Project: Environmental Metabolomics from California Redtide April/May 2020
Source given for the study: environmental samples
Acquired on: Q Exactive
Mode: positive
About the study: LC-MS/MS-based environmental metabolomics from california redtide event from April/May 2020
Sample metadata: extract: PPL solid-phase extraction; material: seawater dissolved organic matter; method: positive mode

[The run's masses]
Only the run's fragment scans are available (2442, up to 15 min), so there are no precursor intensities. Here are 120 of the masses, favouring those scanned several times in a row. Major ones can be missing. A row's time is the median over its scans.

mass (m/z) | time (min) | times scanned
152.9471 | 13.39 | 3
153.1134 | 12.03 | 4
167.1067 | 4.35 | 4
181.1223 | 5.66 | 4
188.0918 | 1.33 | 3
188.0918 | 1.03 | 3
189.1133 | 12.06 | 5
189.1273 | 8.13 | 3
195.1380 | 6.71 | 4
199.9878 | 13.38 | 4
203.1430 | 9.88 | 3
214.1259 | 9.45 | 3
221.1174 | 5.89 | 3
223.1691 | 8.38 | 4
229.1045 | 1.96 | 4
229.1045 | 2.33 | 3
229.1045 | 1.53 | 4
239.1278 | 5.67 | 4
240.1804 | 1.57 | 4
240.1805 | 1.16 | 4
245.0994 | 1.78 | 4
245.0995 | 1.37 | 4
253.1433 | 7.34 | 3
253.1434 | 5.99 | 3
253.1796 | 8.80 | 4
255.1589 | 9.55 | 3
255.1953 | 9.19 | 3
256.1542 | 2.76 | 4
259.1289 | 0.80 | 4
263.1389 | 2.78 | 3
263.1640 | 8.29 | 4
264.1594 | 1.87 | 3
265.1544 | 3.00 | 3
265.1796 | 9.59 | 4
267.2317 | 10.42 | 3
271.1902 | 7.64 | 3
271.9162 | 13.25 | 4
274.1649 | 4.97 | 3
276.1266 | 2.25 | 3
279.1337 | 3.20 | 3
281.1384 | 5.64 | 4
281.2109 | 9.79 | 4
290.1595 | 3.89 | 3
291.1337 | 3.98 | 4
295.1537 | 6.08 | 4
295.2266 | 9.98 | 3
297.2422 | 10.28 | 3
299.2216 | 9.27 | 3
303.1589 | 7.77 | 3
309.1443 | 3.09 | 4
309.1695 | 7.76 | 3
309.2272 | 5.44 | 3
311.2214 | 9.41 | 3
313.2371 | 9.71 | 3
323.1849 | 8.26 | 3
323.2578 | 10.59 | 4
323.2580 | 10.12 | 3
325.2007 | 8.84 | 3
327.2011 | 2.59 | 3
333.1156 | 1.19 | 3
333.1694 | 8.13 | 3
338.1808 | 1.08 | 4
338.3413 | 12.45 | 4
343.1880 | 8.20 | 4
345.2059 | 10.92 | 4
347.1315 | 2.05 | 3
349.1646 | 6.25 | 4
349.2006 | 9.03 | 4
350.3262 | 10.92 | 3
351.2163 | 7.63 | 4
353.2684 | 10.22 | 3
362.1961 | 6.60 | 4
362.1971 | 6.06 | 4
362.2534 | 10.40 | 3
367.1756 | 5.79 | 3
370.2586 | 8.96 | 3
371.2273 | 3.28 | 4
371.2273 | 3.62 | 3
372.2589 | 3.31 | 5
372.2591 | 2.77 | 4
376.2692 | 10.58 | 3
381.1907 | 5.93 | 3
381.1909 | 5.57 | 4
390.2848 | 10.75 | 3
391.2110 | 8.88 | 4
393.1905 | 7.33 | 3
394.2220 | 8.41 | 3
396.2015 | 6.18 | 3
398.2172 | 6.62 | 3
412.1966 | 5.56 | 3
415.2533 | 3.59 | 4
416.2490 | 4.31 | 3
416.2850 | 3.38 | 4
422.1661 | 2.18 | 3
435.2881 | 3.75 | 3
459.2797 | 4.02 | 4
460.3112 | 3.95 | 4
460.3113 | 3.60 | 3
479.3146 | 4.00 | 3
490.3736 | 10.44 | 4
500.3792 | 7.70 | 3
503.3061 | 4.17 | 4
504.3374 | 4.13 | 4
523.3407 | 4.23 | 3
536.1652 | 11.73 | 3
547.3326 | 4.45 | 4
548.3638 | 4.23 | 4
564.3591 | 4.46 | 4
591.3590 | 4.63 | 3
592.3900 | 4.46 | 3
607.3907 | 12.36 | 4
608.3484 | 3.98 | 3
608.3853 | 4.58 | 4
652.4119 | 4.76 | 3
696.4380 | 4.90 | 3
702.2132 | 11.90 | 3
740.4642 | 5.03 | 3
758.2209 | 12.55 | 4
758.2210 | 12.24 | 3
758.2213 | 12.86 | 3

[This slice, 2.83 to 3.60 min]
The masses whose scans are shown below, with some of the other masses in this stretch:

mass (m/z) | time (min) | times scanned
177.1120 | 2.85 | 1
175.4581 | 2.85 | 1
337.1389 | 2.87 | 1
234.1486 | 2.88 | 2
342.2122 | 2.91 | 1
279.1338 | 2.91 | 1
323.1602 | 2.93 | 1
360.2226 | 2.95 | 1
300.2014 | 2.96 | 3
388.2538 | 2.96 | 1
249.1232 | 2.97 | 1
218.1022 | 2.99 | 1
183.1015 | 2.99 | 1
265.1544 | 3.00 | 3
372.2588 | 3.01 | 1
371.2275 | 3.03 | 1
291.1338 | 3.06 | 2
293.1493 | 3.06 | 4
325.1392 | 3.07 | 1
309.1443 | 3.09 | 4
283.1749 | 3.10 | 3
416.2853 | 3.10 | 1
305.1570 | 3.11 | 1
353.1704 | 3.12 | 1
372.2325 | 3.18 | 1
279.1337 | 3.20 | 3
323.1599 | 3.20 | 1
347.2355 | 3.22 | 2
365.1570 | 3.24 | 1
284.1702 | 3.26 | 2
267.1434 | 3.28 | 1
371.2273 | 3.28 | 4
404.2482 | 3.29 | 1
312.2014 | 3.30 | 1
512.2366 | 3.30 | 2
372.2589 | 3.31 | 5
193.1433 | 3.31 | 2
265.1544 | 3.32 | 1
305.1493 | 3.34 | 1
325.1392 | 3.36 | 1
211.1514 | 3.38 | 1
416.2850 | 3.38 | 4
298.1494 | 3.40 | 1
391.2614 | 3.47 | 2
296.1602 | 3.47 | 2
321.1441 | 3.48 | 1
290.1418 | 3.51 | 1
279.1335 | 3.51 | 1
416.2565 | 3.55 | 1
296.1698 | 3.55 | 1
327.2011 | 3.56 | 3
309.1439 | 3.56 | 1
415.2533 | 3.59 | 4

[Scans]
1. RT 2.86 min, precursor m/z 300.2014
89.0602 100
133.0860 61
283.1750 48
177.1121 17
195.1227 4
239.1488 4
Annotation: C12H26O7, seen as [M+NH4]+; assigned to Hexaethylene glycol, OCCOCCOCCOCCOCCOCCO. Likely class: Organooxygen compounds.
Candidates for C12H26O7 [M+NH4]+, with the chance of each: 0.95 Hexaethylene glycol, OCCOCCOCCOCCOCCOCCO; 0.05 not listed
Assigned peaks: 89.0602: C4H9O2+ (piece *CCOCCO)

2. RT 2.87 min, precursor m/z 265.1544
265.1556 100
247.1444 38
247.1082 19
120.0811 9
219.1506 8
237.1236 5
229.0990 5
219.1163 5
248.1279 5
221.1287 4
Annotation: Ion C14H21N2O3+, likely [M+H]+ of C14H20N2O3; structure open. Likely class: Carboxylic acids and derivatives.
Assigned peaks: 265.1556: C14H21N2O3+ precursor; 247.1444: C14H19N2O2+ loss of H2O; 237.1236: C12H17N2O3+ loss of C2H4; 221.1287: C12H17N2O2+ loss of C2H4O; 219.1506: C13H19N2O+ loss of CH2O2; 120.0811: C8H10N+

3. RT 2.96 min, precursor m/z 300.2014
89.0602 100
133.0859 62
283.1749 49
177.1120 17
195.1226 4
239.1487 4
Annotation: C12H26O7, seen as [M+NH4]+; assigned to Hexaethylene glycol, OCCOCCOCCOCCOCCOCCO.
Candidates for C12H26O7 [M+NH4]+, with the chance of each: 0.95 Hexaethylene glycol, OCCOCCOCCOCCOCCOCCO; 0.05 not listed
Assigned peaks: 89.0602: C4H9O2+ (piece *CCOCCO)

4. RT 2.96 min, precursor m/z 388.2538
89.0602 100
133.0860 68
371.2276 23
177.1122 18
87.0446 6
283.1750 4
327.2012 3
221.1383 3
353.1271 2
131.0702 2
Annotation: Tentatively Octaethylene glycol, OCCOCCOCCOCCOCCOCCOCCOCCO (C16H34O9, [M+NH4]+). Likely class: Organooxygen compounds.
Candidates for C16H34O9 [M+NH4]+, with the chance of each: 0.55 Octaethylene glycol, OCCOCCOCCOCCOCCOCCOCCOCCO; 0.45 not listed
Assigned peaks: 177.1122: C8H17O4+; 89.0602: C4H9O2+; 87.0446: C4H7O2+

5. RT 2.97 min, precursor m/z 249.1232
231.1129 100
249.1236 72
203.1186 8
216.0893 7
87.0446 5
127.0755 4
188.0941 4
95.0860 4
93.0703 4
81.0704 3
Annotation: Ion C13H17N2O3+, likely [M+H]+ of C13H16N2O3; structure open.
Candidates for C13H16N2O3 [M+H]+, with the chance of each: 0.07 CC1=C(N2CC2)C(=O)C(CCO)=C(N2CC2)C1=O; 0.07 Cc1c(CO)c2c(n1C)C(=O)C=C(N(C)C)C2=O; 0.86 not listed
Assigned peaks: 249.1236: C13H17N2O3+ precursor; 231.1129: C13H15N2O2+ loss of H2O; 203.1186: C12H15N2O+ loss of CH2O2; 127.0755: C7H11O2+; 95.0860: C7H11+; 87.0446: C4H7O2+

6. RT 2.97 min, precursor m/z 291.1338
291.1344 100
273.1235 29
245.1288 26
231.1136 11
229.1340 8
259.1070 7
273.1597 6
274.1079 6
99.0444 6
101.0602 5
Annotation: Composition C15H19N2O4+; not identified further.
Assigned peaks: 291.1344: C15H19N2O4+ precursor; 274.1079: C15H16NO4+ loss of NH3; 273.1235: C15H17N2O3+ loss of H2O; 245.1288: C14H17N2O2+ loss of CH2O2; 231.1136: C13H15N2O2+ loss of C2H4O2; 229.1340: C14H17N2O+ loss of CH2O3; 101.0602: C5H9O2+; 99.0444: C5H7O2+

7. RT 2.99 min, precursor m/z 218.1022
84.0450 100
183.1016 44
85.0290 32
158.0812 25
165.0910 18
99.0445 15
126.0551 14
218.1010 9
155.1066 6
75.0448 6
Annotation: Ion C9H16NO5+, likely [M+H]+ of C9H15NO5; structure open.
Assigned peaks: 218.1010: C9H16NO5+ precursor; 158.0812: C7H12NO3+ loss of C2H4O2; 126.0551: C6H8NO2+ loss of C3H8O3; 99.0445: C5H7O2+; 85.0290: C4H5O2+; 84.0450: C4H6NO+; 75.0448: C3H7O2+

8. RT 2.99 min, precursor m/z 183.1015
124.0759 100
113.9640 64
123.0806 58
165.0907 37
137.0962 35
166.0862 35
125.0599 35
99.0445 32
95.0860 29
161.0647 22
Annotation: Composition C10H15O3+; not identified further.
Assigned peaks: 165.0907: C10H13O2+ loss of H2O; 137.0962: C9H13O+ loss of CH2O2; 125.0599: C7H9O2+ loss of C3H6O; 99.0445: C5H7O2+ loss of C5H8O; 95.0860: C7H11+ loss of C3H4O3

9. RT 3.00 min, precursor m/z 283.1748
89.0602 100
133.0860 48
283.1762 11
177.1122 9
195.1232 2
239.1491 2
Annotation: Putatively Hexaethylene glycol (C12H26O7, [M+H]+): OCCOCCOCCOCCOCCOCCO No standard was run, so an isomer is possible.
Assigned peaks: 283.1762: C12H27O7+ precursor; 239.1491: C10H23O6+ loss of C2H4O; 195.1232: C8H19O5+ (piece *OCCOCCOCCOCCO); 177.1122: C8H17O4+ (piece *CCOCCOCCOCCO); 89.0602: C4H9O2+ (piece *CCOCCO)

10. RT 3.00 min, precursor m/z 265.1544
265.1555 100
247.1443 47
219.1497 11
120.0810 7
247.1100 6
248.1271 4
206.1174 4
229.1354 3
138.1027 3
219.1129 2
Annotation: Composition C14H21N2O3+; not identified further.
Assigned peaks: 265.1555: C14H21N2O3+ precursor; 247.1443: C14H19N2O2+ loss of H2O; 229.1354: C14H17N2O+ loss of 2 H2O; 219.1497: C13H19N2O+ loss of CH2O2; 219.1129: C12H15N2O2+ loss of C2H6O; 206.1174: C12H16NO2+ loss of C2H5NO; 120.0810: C8H10N+

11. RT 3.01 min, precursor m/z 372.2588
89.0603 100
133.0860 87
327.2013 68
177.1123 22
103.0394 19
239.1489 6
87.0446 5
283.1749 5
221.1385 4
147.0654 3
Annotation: Ion C16H38NO8+, likely [M+NH4]+ of C16H34O8; structure open.
Candidates for C16H34O8 [M+NH4]+, with the chance of each: 0.20 CCOCCOCCOCCOCCOCCOCCOCCO; 0.80 not listed
Assigned peaks: 177.1123: C8H17O4+; 103.0394: C4H7O3+; 89.0603: C4H9O2+; 87.0446: C4H7O2+

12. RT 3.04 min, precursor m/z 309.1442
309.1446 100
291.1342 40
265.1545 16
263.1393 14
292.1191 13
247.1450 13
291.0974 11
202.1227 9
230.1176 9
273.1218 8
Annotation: Composition C15H21N2O5+; not identified further.
Assigned peaks: 309.1446: C15H21N2O5+ precursor; 292.1191: C15H18NO5+ loss of NH3; 291.1342: C15H19N2O4+ loss of H2O; 263.1393: C14H19N2O3+ loss of CH2O2; 247.1450: C14H19N2O2+ loss of CH2O3; 230.1176: C14H16NO2+ loss of CH5NO3; 202.1227: C13H16NO+

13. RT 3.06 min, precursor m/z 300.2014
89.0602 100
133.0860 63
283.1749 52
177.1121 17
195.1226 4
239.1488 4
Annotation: C12H26O7, seen as [M+NH4]+; assigned to Hexaethylene glycol, OCCOCCOCCOCCOCCOCCO. Likely class: Organooxygen compounds.
Candidates for C12H26O7 [M+NH4]+, with the chance of each: 0.95 Hexaethylene glycol, OCCOCCOCCOCCOCCOCCO; 0.05 not listed
Assigned peaks: 195.1226: C8H19O5+ (piece *OCCOCCOCCOCCO); 89.0602: C4H9O2+ (piece *CCOCCO)

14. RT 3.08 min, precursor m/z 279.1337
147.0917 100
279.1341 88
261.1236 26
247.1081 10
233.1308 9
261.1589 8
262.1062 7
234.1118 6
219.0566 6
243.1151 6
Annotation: Composition C14H19N2O4+; not identified further.
Assigned peaks: 279.1341: C14H19N2O4+ precursor; 261.1236: C14H17N2O3+ loss of H2O; 247.1081: C13H15N2O3+ loss of CH4O; 147.0917: C9H11N2+

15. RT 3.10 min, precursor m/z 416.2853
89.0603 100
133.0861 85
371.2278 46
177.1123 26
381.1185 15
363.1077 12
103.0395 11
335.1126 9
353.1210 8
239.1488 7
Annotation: Ion C18H42NO9+, likely [M+NH4]+ of C18H38O9; structure open.
Assigned peaks: 371.2278: C16H35O9+ loss of C2H7N; 177.1123: C8H17O4+; 103.0395: C4H7O3+; 89.0603: C4H9O2+

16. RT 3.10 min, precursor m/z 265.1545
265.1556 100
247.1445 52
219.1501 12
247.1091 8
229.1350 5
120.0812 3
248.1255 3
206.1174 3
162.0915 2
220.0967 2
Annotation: Composition C14H21N2O3+; not identified further.
Assigned peaks: 265.1556: C14H21N2O3+ precursor; 247.1445: C14H19N2O2+ loss of H2O; 229.1350: C14H17N2O+ loss of 2 H2O; 220.0967: C12H14NO3+ loss of C2H7N; 219.1501: C13H19N2O+ loss of CH2O2; 206.1174: C12H16NO2+ loss of C2H5NO; 162.0915: C10H12NO+; 120.0812: C8H10N+

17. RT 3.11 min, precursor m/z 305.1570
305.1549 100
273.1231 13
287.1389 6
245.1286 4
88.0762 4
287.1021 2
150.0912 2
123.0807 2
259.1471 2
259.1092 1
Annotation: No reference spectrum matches. No formula scored well. By mass alone: 88.0762 C4H10NO+.

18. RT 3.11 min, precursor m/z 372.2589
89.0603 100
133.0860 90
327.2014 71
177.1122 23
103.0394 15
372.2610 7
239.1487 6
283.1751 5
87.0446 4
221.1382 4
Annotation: Ion C16H38NO8+, likely [M+NH4]+ of C16H34O8; structure open.
Candidates for C16H34O8 [M+NH4]+, with the chance of each: 0.20 CCOCCOCCOCCOCCOCCOCCOCCO; 0.80 not listed
Assigned peaks: 372.2610: C16H38NO8+ precursor; 177.1122: C8H17O4+; 103.0394: C4H7O3+; 89.0603: C4H9O2+; 87.0446: C4H7O2+

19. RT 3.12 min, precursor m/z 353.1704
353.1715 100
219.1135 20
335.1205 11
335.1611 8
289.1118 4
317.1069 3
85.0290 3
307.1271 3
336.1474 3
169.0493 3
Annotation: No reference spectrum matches. No formula scored well. Losses from the precursor: H2O to 335.1611. By mass alone: 85.0290 C4H5O2+.

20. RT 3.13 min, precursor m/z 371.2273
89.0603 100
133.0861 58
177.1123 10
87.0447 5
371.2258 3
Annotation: Composition C16H35O9+; not identified further. Likely class: Organooxygen compounds.
Assigned peaks: 371.2258: C16H35O9+ precursor; 177.1123: C8H17O4+; 89.0603: C4H9O2+; 87.0447: C4H7O2+

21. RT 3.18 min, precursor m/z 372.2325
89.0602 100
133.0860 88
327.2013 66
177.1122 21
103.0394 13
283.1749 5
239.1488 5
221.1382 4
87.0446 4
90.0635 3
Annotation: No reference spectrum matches. No formula scored well. By mass alone: 103.0394 C4H7O3+, 89.0602 C4H9O2+.

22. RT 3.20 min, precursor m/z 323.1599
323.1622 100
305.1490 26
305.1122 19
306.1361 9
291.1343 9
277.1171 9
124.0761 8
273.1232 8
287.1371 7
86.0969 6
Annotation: Best ion formula, uncertain: C16H23N2O5+.
Assigned peaks: 323.1622: C16H23N2O5+ precursor; 291.1343: C15H19N2O4+ loss of CH4O; 124.0761: C7H10NO+; 86.0969: C5H12N+

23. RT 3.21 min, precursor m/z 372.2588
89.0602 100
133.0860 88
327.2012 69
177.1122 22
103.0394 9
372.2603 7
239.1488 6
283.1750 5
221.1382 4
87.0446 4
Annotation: Ion C16H38NO8+, likely [M+NH4]+ of C16H34O8; structure open. Likely class: Organooxygen compounds.
Candidates for C16H34O8 [M+NH4]+, with the chance of each: 0.20 CCOCCOCCOCCOCCOCCOCCOCCO; 0.80 not listed
Assigned peaks: 372.2603: C16H38NO8+ precursor; 177.1122: C8H17O4+; 103.0394: C4H7O3+; 89.0602: C4H9O2+; 87.0446: C4H7O2+

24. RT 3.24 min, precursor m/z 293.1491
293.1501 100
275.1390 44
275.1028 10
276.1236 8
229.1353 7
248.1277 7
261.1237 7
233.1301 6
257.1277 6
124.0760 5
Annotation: Composition C15H21N2O4+; not identified further.

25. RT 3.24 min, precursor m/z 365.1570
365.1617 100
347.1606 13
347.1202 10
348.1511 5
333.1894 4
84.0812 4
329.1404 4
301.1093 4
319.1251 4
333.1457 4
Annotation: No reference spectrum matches. No formula scored well. By mass alone: 84.0812 C5H10N+.

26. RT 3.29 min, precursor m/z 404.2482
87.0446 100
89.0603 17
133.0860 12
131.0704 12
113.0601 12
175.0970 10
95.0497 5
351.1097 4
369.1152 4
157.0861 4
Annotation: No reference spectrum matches. No formula scored well. By mass alone: 131.0704 C6H11O3+, 113.0601 C6H9O2+, 89.0603 C4H9O2+, 87.0446 C4H7O2+.

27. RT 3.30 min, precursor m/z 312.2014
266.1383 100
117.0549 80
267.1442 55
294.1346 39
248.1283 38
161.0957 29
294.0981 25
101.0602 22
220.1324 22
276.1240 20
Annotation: Ion C13H30NO7+, likely [M+NH4]+ of C13H26O7; structure open.

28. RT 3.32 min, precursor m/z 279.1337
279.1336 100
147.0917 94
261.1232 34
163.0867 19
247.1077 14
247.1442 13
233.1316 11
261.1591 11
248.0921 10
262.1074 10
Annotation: Composition C14H19N2O4+; not identified further.
Assigned peaks: 279.1336: C14H19N2O4+ precursor; 248.0921: C13H14NO4+ loss of CH5N; 247.1077: C13H15N2O3+ loss of CH4O; 163.0867: C9H11N2O+; 147.0917: C9H11N2+

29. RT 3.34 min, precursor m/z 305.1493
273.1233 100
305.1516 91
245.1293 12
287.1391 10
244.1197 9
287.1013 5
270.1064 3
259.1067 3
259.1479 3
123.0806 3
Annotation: Ion C16H21N2O4+, likely [M+H]+ of C16H20N2O4; structure open.

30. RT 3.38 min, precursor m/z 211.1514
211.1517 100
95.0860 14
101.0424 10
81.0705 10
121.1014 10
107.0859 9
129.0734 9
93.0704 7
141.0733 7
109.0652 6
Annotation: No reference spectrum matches. No formula scored well. By mass alone: 107.0859 C8H11+, 95.0860 C7H11+, 93.0704 C7H9+, 81.0705 C6H9+.

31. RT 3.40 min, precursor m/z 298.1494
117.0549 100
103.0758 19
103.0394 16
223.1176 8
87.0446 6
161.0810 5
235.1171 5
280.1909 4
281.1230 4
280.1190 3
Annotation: Tentatively COC(=O)COCCOCCOCCOCC(=O)O (C11H20O8, [M+NH4]+). Likely class: Carboxylic acids and derivatives.
Candidates for C11H20O8 [M+NH4]+, with the chance of each: 0.57 COC(=O)COCCOCCOCCOCC(=O)O; 0.43 not listed
Assigned peaks: 223.1176: C9H19O6+ loss of C2H5NO2; 161.0810: C7H13O4+; 117.0549: C5H9O3+; 103.0758: C5H11O2+; 103.0394: C4H7O3+; 87.0446: C4H7O2+

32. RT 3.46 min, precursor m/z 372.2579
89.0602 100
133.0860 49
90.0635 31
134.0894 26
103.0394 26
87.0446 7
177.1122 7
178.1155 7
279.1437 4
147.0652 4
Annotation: Ion C16H38NO8+, likely [M+NH4]+ of C16H34O8; structure open.
Candidates for C16H34O8 [M+NH4]+, with the chance of each: 0.13 CCOCCOCCOCCOCCOCCOCCOCCO; 0.87 not listed
Assigned peaks: 177.1122: C8H17O4+; 103.0394: C4H7O3+; 89.0602: C4H9O2+; 87.0446: C4H7O2+

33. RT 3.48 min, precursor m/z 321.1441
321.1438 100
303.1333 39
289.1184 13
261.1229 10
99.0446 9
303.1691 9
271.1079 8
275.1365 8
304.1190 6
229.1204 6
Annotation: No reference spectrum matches. No formula scored well. Losses from the precursor: NH3 to 304.1190, CH4O to 289.1184. By mass alone: 99.0446 C5H7O2+.

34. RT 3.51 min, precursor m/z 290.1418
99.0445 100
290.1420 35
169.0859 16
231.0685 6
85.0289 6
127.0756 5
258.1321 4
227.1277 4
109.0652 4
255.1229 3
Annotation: Best ion formula, uncertain: C13H24NO4S+.
Assigned peaks: 290.1420: C13H24NO4S+ precursor; 231.0685: C10H15O4S+ loss of C3H9N; 169.0859: C9H13O3+; 127.0756: C7H11O2+; 99.0445: C5H7O2+; 85.0289: C4H5O2+

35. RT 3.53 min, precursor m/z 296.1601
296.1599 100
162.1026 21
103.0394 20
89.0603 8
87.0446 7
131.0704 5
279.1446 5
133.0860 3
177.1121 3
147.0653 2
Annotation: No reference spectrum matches. No formula scored well. By mass alone: 131.0704 C6H11O3+, 103.0394 C4H7O3+, 89.0603 C4H9O2+, 87.0446 C4H7O2+.

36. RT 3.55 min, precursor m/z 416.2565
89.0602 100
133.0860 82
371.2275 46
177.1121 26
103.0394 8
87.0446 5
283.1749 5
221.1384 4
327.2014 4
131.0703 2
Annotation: [M+H]+ of C18H38O10, probably Nonaethylene glycol, OCCOCCOCCOCCOCCOCCOCCOCCOCCO. Likely class: Organooxygen compounds. What was isolated is the M+1 isotope of that ion.

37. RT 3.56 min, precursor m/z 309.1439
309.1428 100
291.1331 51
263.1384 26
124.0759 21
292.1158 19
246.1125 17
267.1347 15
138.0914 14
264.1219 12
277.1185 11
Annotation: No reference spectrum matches. No formula scored well. Losses from the precursor: CH4O to 277.1185, C2H2O to 267.1347. By mass alone: 138.0914 C8H12NO+, 124.0759 C7H10NO+.

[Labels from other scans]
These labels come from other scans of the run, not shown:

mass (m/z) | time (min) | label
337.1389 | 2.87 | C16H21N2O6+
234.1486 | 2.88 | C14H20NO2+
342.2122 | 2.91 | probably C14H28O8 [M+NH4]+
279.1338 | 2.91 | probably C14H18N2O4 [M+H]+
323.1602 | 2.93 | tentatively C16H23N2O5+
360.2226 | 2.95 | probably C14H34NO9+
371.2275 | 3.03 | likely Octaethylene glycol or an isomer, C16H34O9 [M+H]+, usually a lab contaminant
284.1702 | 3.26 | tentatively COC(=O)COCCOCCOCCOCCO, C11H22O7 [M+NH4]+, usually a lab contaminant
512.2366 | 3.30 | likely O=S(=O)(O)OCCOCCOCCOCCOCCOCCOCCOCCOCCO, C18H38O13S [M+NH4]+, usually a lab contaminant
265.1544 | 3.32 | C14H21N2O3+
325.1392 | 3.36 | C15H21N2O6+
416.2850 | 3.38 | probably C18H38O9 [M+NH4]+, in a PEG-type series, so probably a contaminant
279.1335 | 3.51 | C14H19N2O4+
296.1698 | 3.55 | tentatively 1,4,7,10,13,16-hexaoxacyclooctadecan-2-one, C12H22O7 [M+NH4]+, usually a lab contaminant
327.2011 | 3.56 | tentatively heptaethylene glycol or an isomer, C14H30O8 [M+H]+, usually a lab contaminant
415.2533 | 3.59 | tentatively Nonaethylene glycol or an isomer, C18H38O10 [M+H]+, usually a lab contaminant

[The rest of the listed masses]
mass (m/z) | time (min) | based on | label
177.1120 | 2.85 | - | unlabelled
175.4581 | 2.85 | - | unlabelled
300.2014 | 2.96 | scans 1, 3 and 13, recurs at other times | Hexaethylene glycol, C12H26O7 [M+NH4]+, usually a lab contaminant (perhaps background, or a peak's tail)
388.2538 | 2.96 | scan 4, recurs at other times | tentatively Octaethylene glycol, C16H34O9 [M+NH4]+, usually a lab contaminant (perhaps background, or a peak's tail)
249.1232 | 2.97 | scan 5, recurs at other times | probably C13H16N2O3 [M+H]+ (perhaps background, or a peak's tail)
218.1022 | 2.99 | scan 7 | probably C9H15NO5 [M+H]+
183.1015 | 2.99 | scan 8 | C10H15O3+
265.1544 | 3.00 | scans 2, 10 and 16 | probably C14H20N2O3 [M+H]+
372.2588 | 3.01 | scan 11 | probably C16H34O8 [M+NH4]+, in a PEG-type series, so probably a contaminant
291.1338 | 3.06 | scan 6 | C15H19N2O4+
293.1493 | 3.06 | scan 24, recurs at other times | probably C15H21N2O4+ (perhaps background, or a peak's tail)
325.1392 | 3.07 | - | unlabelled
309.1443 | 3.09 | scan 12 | C15H21N2O5+
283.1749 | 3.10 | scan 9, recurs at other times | putatively Hexaethylene glycol, C12H26O7 [M+H]+, usually a lab contaminant (perhaps background, or a peak's tail)
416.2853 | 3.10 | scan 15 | probably C18H38O9 [M+NH4]+, in a PEG-type series, so probably a contaminant
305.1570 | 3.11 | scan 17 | unlabelled
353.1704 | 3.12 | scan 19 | unlabelled
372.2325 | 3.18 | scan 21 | unlabelled
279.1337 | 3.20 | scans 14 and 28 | C14H19N2O4+
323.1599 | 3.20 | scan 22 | tentatively C16H23N2O5+
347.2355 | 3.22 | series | likely a PEG-type polymer or detergent, one of a series with steps of C2H4O
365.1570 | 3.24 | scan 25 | unlabelled
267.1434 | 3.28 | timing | probably [M+H]+ of the molecule that gives 284.1702 (tentatively COC(=O)COCCOCCOCCOCCO), usually a lab contaminant
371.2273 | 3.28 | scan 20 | C16H35O9+, in a PEG-type series, so probably a contaminant
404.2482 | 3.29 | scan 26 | unlabelled
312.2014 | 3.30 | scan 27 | probably C13H26O7 [M+NH4]+
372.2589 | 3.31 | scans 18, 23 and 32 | probably C16H34O8 [M+NH4]+, in a PEG-type series, so probably a contaminant
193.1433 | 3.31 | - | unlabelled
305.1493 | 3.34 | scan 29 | probably C16H20N2O4 [M+H]+
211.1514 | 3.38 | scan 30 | unlabelled
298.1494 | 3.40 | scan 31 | tentatively COC(=O)COCCOCCOCCOCC(=O)O, C11H20O8 [M+NH4]+, usually a lab contaminant
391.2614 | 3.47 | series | likely a PEG-type polymer or detergent, one of a series with steps of C2H4O
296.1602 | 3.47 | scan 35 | unlabelled
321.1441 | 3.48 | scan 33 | unlabelled
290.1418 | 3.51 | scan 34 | tentatively C13H24NO4S+
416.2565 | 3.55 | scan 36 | perhaps an isotope peak of C18H39O10+
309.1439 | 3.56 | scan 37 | unlabelled

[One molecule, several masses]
- At 3.26 min, 2 masses probably come from one molecule, tentatively COC(=O)COCCOCCOCCOCCO (C11H22O7), usually a lab contaminant: 284.1702 [M+NH4]+ and 267.1434 [M+H]+.